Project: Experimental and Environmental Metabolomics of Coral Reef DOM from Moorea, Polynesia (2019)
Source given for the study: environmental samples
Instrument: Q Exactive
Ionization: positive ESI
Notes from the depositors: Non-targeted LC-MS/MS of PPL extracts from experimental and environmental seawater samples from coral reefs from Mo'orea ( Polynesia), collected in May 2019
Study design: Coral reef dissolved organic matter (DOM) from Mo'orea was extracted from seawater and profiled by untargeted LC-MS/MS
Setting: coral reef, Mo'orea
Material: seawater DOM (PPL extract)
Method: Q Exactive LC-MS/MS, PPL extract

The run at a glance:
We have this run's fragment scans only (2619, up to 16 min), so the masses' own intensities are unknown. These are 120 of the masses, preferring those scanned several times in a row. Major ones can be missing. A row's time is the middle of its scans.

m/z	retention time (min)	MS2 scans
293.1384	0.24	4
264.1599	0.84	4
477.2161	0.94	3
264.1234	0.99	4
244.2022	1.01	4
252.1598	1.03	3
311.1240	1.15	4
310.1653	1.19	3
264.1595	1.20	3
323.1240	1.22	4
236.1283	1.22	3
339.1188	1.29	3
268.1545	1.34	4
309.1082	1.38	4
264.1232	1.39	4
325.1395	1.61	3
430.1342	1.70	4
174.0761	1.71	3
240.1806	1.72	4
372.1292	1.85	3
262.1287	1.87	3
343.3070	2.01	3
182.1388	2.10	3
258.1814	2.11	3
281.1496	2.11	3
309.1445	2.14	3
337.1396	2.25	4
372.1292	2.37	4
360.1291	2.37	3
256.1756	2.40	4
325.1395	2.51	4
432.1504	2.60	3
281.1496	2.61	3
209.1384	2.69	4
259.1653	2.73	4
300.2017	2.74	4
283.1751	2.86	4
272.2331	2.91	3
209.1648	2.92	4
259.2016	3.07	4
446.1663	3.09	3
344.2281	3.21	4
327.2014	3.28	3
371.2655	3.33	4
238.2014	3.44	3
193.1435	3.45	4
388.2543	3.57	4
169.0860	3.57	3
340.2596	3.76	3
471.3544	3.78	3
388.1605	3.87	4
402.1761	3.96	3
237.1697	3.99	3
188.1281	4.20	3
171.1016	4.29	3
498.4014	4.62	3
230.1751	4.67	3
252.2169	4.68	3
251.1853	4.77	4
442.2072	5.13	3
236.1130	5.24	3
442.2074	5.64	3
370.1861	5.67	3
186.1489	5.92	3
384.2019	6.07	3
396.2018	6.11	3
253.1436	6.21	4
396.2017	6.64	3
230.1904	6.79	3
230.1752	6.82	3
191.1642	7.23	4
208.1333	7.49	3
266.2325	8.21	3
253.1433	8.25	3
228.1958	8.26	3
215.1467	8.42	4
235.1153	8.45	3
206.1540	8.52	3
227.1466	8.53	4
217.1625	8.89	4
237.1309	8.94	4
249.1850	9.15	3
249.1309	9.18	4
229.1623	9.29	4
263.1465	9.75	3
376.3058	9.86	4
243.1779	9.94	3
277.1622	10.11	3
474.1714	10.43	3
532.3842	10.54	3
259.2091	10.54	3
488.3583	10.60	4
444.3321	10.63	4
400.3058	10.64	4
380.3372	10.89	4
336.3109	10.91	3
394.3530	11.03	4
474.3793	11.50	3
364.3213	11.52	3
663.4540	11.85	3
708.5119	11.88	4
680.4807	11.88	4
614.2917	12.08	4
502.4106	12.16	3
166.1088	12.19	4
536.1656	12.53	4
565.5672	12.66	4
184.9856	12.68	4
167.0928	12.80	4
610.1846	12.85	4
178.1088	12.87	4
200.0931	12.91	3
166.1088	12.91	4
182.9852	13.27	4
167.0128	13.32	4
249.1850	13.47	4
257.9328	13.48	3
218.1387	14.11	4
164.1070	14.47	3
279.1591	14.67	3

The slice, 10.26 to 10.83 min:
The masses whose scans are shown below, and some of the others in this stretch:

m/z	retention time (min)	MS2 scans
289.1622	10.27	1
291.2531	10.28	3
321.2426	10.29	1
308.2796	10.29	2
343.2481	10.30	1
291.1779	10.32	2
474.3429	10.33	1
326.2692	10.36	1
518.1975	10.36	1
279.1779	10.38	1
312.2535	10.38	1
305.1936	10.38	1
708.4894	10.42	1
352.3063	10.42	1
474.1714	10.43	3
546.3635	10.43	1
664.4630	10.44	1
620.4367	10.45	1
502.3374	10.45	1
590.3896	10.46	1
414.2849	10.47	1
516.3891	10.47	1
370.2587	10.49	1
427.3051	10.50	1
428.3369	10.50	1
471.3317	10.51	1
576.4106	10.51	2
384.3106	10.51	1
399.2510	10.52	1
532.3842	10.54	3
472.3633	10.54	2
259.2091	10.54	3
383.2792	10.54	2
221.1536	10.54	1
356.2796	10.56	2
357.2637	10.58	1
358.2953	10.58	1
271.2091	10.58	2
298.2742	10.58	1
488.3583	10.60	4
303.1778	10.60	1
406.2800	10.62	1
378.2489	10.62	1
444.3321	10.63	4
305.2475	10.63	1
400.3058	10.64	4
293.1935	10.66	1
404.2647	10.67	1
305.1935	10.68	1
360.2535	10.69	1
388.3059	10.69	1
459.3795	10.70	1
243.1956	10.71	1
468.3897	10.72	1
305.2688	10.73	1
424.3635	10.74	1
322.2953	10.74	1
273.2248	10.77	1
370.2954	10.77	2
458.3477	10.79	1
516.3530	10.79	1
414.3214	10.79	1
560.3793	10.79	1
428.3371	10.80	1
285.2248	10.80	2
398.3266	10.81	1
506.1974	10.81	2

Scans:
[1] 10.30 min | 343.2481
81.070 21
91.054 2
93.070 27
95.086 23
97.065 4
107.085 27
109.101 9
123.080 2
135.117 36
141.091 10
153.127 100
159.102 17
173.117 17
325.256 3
Peaks explained: 153.127 C10H17O+, 135.117 C10H15+. Composition C19H35O5+; not identified further.

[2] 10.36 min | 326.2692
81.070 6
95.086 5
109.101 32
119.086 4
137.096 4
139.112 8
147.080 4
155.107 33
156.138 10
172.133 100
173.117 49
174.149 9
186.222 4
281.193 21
Fragment formulas: 173.117 C9H17O3+, 172.133 C9H18NO2+, 155.107 C9H15O2+, 109.101 C8H13+. Composition C19H36NO3+; not identified further.

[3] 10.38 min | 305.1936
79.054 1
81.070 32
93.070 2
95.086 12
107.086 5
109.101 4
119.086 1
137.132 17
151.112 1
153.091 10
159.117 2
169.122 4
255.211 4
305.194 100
Formula candidates: C19H29OS+, score 0.10. By mass alone: 137.132 C10H17+, 109.101 C8H13+, 107.086 C8H11+, 95.086 C7H11+, 81.070 C6H9+.

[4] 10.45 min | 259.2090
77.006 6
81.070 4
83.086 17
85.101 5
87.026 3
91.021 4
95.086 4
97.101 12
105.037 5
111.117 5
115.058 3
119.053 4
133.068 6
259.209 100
Peaks explained: 133.068 C6H13OS+, 97.101 C7H13+, 83.086 C6H11+, 77.006 C2H5OS+. Ion C15H31OS+, likely [M+H]+ of C15H30OS; structure open.

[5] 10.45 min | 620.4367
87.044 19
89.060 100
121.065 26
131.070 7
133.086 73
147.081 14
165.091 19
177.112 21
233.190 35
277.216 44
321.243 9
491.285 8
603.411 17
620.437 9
Fragment formulas: 277.216 C18H29O2+, 133.086 C6H13O3+, 89.060 C4H9O2+. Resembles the [M+NH4]+ spectrum of Nonoxynol-9 (CCCCCCCCCc1ccc(OCCOCCOCCOCCOCCOCCOCCOCCOCCO)cc1, m/z 634.4525); the precursor differs by -CH2. Formula C32H58O10, [M+NH4]+. Probably one CH2 fewer (demethylated form or lower homolog); the site is not known. The formula is firmer than the structure.

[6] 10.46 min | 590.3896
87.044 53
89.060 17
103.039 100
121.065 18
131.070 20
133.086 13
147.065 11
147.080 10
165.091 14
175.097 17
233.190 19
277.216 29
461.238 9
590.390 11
Fragment formulas: 277.216 C18H29O2+, 233.190 C16H25O+, 131.070 C6H11O3+, 121.065 C8H9O+, 103.039 C4H7O3+, 87.044 C4H7O2+. Ion C30H56NO10+, likely [M+NH4]+ of C30H52O10; structure open. Class: Benzene and substituted derivatives.
Candidates for C30H52O10 [M+NH4]+, with the chance of each: CC(C)(C)CC(C)(C)c1ccc(OCCOCCOCCOCCOCCOCCOCCOCC(=O)O)cc1 (in silico) 0.18; CCCCCCCCc1ccc(OCCOCCOCCOCCOCCOCCOCCOCC(=O)O)cc1 0.07; none of these 0.75

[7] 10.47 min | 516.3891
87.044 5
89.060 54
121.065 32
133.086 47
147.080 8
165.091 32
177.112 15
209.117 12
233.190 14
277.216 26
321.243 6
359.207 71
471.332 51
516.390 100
Fragments: 471.332 C26H47O7+, 359.207 C18H31O7+. Ion C28H54NO7+, likely [M+NH4]+ of C28H50O7; structure open.

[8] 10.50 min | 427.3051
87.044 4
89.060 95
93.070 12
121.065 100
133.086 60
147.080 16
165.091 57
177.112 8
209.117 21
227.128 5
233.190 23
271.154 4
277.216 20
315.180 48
Likely CC(C)(C)CC(C)(C)c1ccc(OCCOCCOCCOCCOCCO)cc1 (C24H42O6, [M+H]+). Class: Benzene and substituted derivatives.
Candidates for C24H42O6 [M+H]+, with the chance of each: CC(C)(C)CC(C)(C)c1ccc(OCCOCCOCCOCCOCCO)cc1 0.71; none of these 0.29

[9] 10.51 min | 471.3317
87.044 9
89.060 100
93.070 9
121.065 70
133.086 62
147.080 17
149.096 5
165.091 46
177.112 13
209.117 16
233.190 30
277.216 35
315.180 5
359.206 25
Assigned product ions: 277.216 C18H29O2+, 165.091 C10H13O2+, 121.065 C8H9O+. Composition C26H47O7+; not identified further. Class: Benzene and substituted derivatives.

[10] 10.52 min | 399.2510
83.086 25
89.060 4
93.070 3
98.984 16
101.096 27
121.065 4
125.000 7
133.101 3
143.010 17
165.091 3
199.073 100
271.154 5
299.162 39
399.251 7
Assigned ions: 299.162 C12H28O6P+, 199.073 C6H16O5P+, 143.010 C2H8O5P+, 101.096 C6H13O+, 98.984 H4O4P+, 83.086 C6H11+. Formula C18H39O7P, ion [M+H]+. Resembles Tri(butoxyethyl)phosphate (CCCCOCCOP(=O)(OCCOCCCC)OCCOCCCC) but not peak for peak; possibly an isomer. Class: Organic acids and derivatives > Organic phosphoric acids and derivatives.

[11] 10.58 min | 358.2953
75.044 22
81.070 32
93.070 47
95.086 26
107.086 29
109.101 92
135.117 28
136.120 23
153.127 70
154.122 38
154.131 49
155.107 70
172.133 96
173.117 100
Fragment formulas: 173.117 C9H17O3+, 172.133 C9H18NO2+, 155.107 C9H15O2+, 109.101 C8H13+. Composition C20H40NO4+; not identified further.

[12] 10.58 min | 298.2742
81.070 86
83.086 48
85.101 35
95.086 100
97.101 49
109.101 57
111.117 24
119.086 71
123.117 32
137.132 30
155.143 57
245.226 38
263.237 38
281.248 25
Composition C18H36NO2+; not identified further. Class: Fatty Acyls.

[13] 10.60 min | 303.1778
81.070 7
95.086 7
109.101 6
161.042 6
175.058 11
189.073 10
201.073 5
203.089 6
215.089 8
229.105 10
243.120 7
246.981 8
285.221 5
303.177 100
Best ion formula, uncertain: C11H23N6O4+. The call may need more than this one scan.

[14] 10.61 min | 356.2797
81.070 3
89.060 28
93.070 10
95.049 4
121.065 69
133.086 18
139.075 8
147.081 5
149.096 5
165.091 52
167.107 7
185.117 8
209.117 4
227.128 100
Peaks explained: 227.128 C12H19O4+, 165.091 C10H13O2+, 121.065 C8H9O+, 93.070 C7H9+. Ion C20H38NO4+, likely [M+NH4]+ of C20H34O4; structure open. Class: Benzene and substituted derivatives.
Candidates for C20H34O4 [M+NH4]+, with the chance of each: CC(C)(C)CC(C)(C)c1ccc(OCCOCCOCCO)cc1 0.49; none of these 0.51

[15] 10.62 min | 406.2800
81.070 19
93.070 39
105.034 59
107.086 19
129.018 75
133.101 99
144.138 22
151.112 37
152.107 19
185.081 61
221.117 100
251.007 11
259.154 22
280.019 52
Composition C20H40NO7+; not identified further. Class: Carboxylic acids and derivatives. A better scan would help confirm this.

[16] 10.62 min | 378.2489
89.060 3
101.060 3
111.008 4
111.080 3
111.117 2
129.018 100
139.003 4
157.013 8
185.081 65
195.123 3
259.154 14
Likely Tributyl citrate, CCCCOC(=O)CC(O)(CC(=O)OCCCC)C(=O)OCCCC (C18H32O7, [M+NH4]+).
Candidates for C18H32O7 [M+NH4]+, with the chance of each: Tributyl citrate, CCCCOC(=O)CC(O)(CC(=O)OCCCC)C(=O)OCCCC 0.76; tris(2-methylpropyl) 2-hydroxypropane-1,2,3-tricarboxylate, CC(C)COC(=O)CC(O)(CC(=O)OCC(C)C)C(=O)OCC(C)C 0.04; none of these 0.20

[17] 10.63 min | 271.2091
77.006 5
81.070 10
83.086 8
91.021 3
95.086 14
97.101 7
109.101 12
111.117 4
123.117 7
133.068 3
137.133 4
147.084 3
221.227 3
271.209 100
Peaks explained: 109.101 C8H13+, 95.086 C7H11+, 81.070 C6H9+. Ion C16H31OS+, likely [M+H]+ of C16H30OS; structure open.

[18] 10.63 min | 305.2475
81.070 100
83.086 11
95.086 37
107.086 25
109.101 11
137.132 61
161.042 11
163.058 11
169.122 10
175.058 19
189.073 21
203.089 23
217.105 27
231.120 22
Fragments: 137.132 C10H17+, 107.086 C8H11+, 95.086 C7H11+, 81.070 C6H9+. Ion C20H33O2+, likely [M+H]+ of C20H32O2; structure open.

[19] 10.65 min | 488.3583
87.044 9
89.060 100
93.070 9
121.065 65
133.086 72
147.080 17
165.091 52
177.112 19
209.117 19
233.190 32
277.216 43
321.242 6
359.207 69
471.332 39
Likely CC(C)(C)CC(C)(C)c1ccc(OCCOCCOCCOCCOCCOCCO)cc1 (C26H46O7, [M+NH4]+). Class: Benzene and substituted derivatives.
Candidates for C26H46O7 [M+NH4]+, with the chance of each: CC(C)(C)CC(C)(C)c1ccc(OCCOCCOCCOCCOCCOCCO)cc1 0.78; none of these 0.22

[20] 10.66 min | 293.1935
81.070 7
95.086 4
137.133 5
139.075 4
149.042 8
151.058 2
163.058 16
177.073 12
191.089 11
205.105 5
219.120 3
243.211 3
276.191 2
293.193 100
Fragments: 205.105 C13H17S+, 191.089 C12H15S+, 177.073 C11H13S+, 163.058 C10H11S+, 149.042 C9H9S+, 81.070 C6H9+. Composition C18H29OS+; not identified further.

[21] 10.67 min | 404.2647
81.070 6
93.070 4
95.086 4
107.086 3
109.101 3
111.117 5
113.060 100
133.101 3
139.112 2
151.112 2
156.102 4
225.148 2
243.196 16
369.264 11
Assigned product ions: 243.196 C14H27O3+, 113.060 C6H9O2+, 111.117 C8H15+, 95.086 C7H11+, 93.070 C7H9+, 81.070 C6H9+. Best ion formula, uncertain: C20H38NO7+.

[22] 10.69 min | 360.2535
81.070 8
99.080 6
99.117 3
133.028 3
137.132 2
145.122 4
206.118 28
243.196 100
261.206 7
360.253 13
Assigned ions: 243.196 C14H27O3+, 206.118 C12H16NO2+, 99.080 C6H11O+, 81.070 C6H9+. Composition C22H34NO3+; not identified further.

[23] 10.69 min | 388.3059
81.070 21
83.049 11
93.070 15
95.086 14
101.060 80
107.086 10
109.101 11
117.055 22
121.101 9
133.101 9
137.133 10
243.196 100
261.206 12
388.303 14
Assigned ions: 243.196 C14H27O3+, 117.055 C5H9O3+, 101.060 C5H9O2+, 95.086 C7H11+, 93.070 C7H9+, 81.070 C6H9+. Best ion formula, uncertain: C21H42NO5+.

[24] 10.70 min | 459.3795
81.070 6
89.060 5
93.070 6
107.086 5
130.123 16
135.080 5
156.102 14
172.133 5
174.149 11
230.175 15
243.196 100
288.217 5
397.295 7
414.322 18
Assigned product ions: 414.322 C23H44NO5+, 243.196 C14H27O3+, 230.175 C12H24NO3+, 130.123 C7H16NO+. Best ion formula, uncertain: C25H51N2O5+.

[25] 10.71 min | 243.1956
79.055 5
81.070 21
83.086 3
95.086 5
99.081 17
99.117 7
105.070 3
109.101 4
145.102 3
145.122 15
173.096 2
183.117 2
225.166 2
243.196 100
Peaks explained: 99.081 C6H11O+, 81.070 C6H9+. Composition C14H27O3+; not identified further.

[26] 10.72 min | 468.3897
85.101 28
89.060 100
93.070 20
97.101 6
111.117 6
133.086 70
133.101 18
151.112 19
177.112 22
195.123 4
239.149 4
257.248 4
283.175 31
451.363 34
Fragments: 451.363 C24H51O7+, 283.175 C12H27O7+. Ion C24H54NO7+, likely [M+NH4]+ of C24H50O7; structure open.
Candidates for C24H50O7 [M+NH4]+, with the chance of each: Hexaethylene glycol monododecyl ether, CCCCCCCCCCCCOCCOCCOCCOCCOCCOCCO 0.38; CCCCCCCCCCC(C)OCCOCCOCCOCCOCCOCCO (in silico) 0.05; none of these 0.57

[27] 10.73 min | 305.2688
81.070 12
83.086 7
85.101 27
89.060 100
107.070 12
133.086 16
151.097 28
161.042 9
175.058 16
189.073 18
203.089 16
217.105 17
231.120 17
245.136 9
Fragment formulas: 151.097 C6H15O4+, 107.070 C4H11O3+, 85.101 C6H13+, 83.086 C6H11+, 81.070 C6H9+. Ion C17H37O4+, likely [M+H]+ of C17H36O4; structure open. Class: Organooxygen compounds.

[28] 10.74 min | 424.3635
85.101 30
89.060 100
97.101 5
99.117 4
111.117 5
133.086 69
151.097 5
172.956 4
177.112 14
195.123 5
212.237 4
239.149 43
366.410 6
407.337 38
Likely Laureth-5, CCCCCCCCCCCCOCCOCCOCCOCCOCCO or a close isomer (C22H46O6, [M+NH4]+). Class: Organooxygen compounds.

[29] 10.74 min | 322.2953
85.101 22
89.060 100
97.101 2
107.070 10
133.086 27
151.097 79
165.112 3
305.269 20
Comes out with scan 27, and together they fit one molecule, C17H36O4, as [M+H]+ there and [M+NH4]+ here. Fragment formulas: 305.269 C17H37O4+, 151.097 C6H15O4+, 85.101 C6H13+. [M+NH4]+ of C17H36O4; a weak lead is 2-[2-(2-undecoxyethoxy)ethoxy]ethanol, CCCCCCCCCCCOCCOCCOCCO or something close to it. Class: Organooxygen compounds.

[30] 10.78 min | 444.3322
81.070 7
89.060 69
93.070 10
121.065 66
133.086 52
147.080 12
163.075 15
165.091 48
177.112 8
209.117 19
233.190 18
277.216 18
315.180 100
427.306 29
Peaks explained: 315.180 C16H27O6+, 165.091 C10H13O2+, 121.065 C8H9O+. Likely CC(C)(C)CC(C)(C)c1ccc(OCCOCCOCCOCCOCCO)cc1 (C24H42O6, [M+NH4]+). Class: Benzene and substituted derivatives.
Candidates for C24H42O6 [M+NH4]+, with the chance of each: CC(C)(C)CC(C)(C)c1ccc(OCCOCCOCCOCCOCCO)cc1 0.75; none of these 0.25

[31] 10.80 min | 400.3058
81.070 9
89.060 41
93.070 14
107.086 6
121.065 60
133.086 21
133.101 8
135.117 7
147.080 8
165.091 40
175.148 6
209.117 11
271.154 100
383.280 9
Assigned product ions: 383.280 C22H39O5+, 271.154 C14H23O5+, 209.117 C12H17O3+, 165.091 C10H13O2+, 121.065 C8H9O+, 93.070 C7H9+. [M+NH4]+ of C22H38O5; a weak lead is Triton X-45(n=4), CC(C)(C)CC(C)(C)c1ccc(OCCOCCOCCOCCO)cc1 or something close to it.
Candidates for C22H38O5 [M+NH4]+, with the chance of each: Triton X-45(n=4), CC(C)(C)CC(C)(C)c1ccc(OCCOCCOCCOCCO)cc1 0.35; none of these 0.65

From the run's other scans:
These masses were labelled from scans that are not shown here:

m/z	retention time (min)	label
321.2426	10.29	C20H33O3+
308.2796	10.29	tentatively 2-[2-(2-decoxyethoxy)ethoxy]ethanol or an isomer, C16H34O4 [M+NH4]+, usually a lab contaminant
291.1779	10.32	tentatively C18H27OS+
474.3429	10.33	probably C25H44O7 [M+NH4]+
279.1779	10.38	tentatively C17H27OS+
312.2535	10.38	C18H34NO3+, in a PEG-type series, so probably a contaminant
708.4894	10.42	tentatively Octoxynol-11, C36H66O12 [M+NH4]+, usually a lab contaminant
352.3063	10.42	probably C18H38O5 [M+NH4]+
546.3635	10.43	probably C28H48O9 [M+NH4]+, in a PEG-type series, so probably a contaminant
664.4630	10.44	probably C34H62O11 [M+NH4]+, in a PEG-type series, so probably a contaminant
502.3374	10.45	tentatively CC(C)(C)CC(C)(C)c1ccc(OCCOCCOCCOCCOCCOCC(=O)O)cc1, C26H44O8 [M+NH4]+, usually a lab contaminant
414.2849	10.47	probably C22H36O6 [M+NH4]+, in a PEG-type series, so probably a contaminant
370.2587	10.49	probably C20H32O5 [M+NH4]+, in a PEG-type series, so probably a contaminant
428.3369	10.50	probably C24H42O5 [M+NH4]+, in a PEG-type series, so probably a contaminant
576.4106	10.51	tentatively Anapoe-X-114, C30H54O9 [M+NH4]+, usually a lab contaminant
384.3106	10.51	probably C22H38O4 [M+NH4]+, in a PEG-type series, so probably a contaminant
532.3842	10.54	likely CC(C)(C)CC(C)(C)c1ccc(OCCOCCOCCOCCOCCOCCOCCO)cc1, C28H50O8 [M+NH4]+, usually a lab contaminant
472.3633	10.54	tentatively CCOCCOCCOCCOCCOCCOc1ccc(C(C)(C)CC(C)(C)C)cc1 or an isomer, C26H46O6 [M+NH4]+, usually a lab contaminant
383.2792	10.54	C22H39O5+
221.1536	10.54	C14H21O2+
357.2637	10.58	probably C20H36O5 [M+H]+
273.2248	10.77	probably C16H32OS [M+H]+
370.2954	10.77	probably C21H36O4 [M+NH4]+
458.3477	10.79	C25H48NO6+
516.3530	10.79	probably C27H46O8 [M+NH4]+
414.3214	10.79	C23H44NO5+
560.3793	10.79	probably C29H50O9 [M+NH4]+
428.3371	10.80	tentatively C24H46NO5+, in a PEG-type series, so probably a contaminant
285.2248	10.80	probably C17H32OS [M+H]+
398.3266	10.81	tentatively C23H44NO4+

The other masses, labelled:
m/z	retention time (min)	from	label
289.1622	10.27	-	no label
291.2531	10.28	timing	probably [M+H]+ of the molecule that gives 308.2796 (tentatively 2-[2-(2-decoxyethoxy)ethoxy]ethanol or an isomer), usually a lab contaminant
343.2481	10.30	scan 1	C19H35O5+
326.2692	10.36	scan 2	C19H36NO3+
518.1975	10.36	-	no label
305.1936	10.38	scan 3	no label
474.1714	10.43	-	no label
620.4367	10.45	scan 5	probably C32H58O10 [M+NH4]+, in a PEG-type series, so probably a contaminant
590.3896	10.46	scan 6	probably C30H52O10 [M+NH4]+, in a PEG-type series, so probably a contaminant
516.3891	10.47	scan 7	probably C28H50O7 [M+NH4]+, in a PEG-type series, so probably a contaminant
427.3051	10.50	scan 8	likely CC(C)(C)CC(C)(C)c1ccc(OCCOCCOCCOCCOCCO)cc1, C24H42O6 [M+H]+, usually a lab contaminant
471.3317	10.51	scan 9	C26H47O7+
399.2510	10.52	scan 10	tentatively Tri(butoxyethyl)phosphate or an isomer, C18H39O7P [M+H]+, usually a lab contaminant
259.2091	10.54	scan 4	probably C15H30OS [M+H]+
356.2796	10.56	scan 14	probably C20H34O4 [M+NH4]+, in a PEG-type series, so probably a contaminant
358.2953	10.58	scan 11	C20H40NO4+
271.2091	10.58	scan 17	probably C16H30OS [M+H]+
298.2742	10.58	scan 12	C18H36NO2+
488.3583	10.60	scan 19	likely CC(C)(C)CC(C)(C)c1ccc(OCCOCCOCCOCCOCCOCCO)cc1, C26H46O7 [M+NH4]+, usually a lab contaminant
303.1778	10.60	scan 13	tentatively C11H23N6O4+
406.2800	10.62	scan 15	probably C20H40NO7+
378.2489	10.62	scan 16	likely Tributyl citrate, C18H32O7 [M+NH4]+, usually a lab contaminant
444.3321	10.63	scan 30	likely CC(C)(C)CC(C)(C)c1ccc(OCCOCCOCCOCCOCCO)cc1, C24H42O6 [M+NH4]+, usually a lab contaminant
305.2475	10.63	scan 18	probably C20H32O2 [M+H]+
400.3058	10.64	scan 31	tentatively Triton X-45(n=4) or an isomer, C22H38O5 [M+NH4]+, usually a lab contaminant
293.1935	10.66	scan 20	C18H29OS+
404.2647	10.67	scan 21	tentatively C20H38NO7+
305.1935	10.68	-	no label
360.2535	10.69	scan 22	C22H34NO3+
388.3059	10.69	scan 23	tentatively C21H42NO5+
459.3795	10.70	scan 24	tentatively C25H51N2O5+
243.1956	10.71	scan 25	C14H27O3+
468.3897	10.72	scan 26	probably C24H50O7 [M+NH4]+
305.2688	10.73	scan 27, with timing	probably [M+H]+ of the molecule that gives 322.2953 (tentatively 2-[2-(2-undecoxyethoxy)ethoxy]ethanol or an isomer), usually a lab contaminant
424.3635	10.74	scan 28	likely Laureth-5 or an isomer, C22H46O6 [M+NH4]+, usually a lab contaminant
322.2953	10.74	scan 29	tentatively 2-[2-(2-undecoxyethoxy)ethoxy]ethanol or an isomer, C17H36O4 [M+NH4]+, usually a lab contaminant
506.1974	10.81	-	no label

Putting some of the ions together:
- At 10.29 min, 2 masses probably come from one molecule, tentatively 2-[2-(2-decoxyethoxy)ethoxy]ethanol or an isomer (C16H34O4), usually a lab contaminant: 308.2796 [M+NH4]+ and 291.2531 [M+H]+.
- At 10.74 min, 2 masses probably come from one molecule, tentatively 2-[2-(2-undecoxyethoxy)ethoxy]ethanol or an isomer (C17H36O4), usually a lab contaminant: 322.2953 [M+NH4]+ and 305.2688 [M+H]+.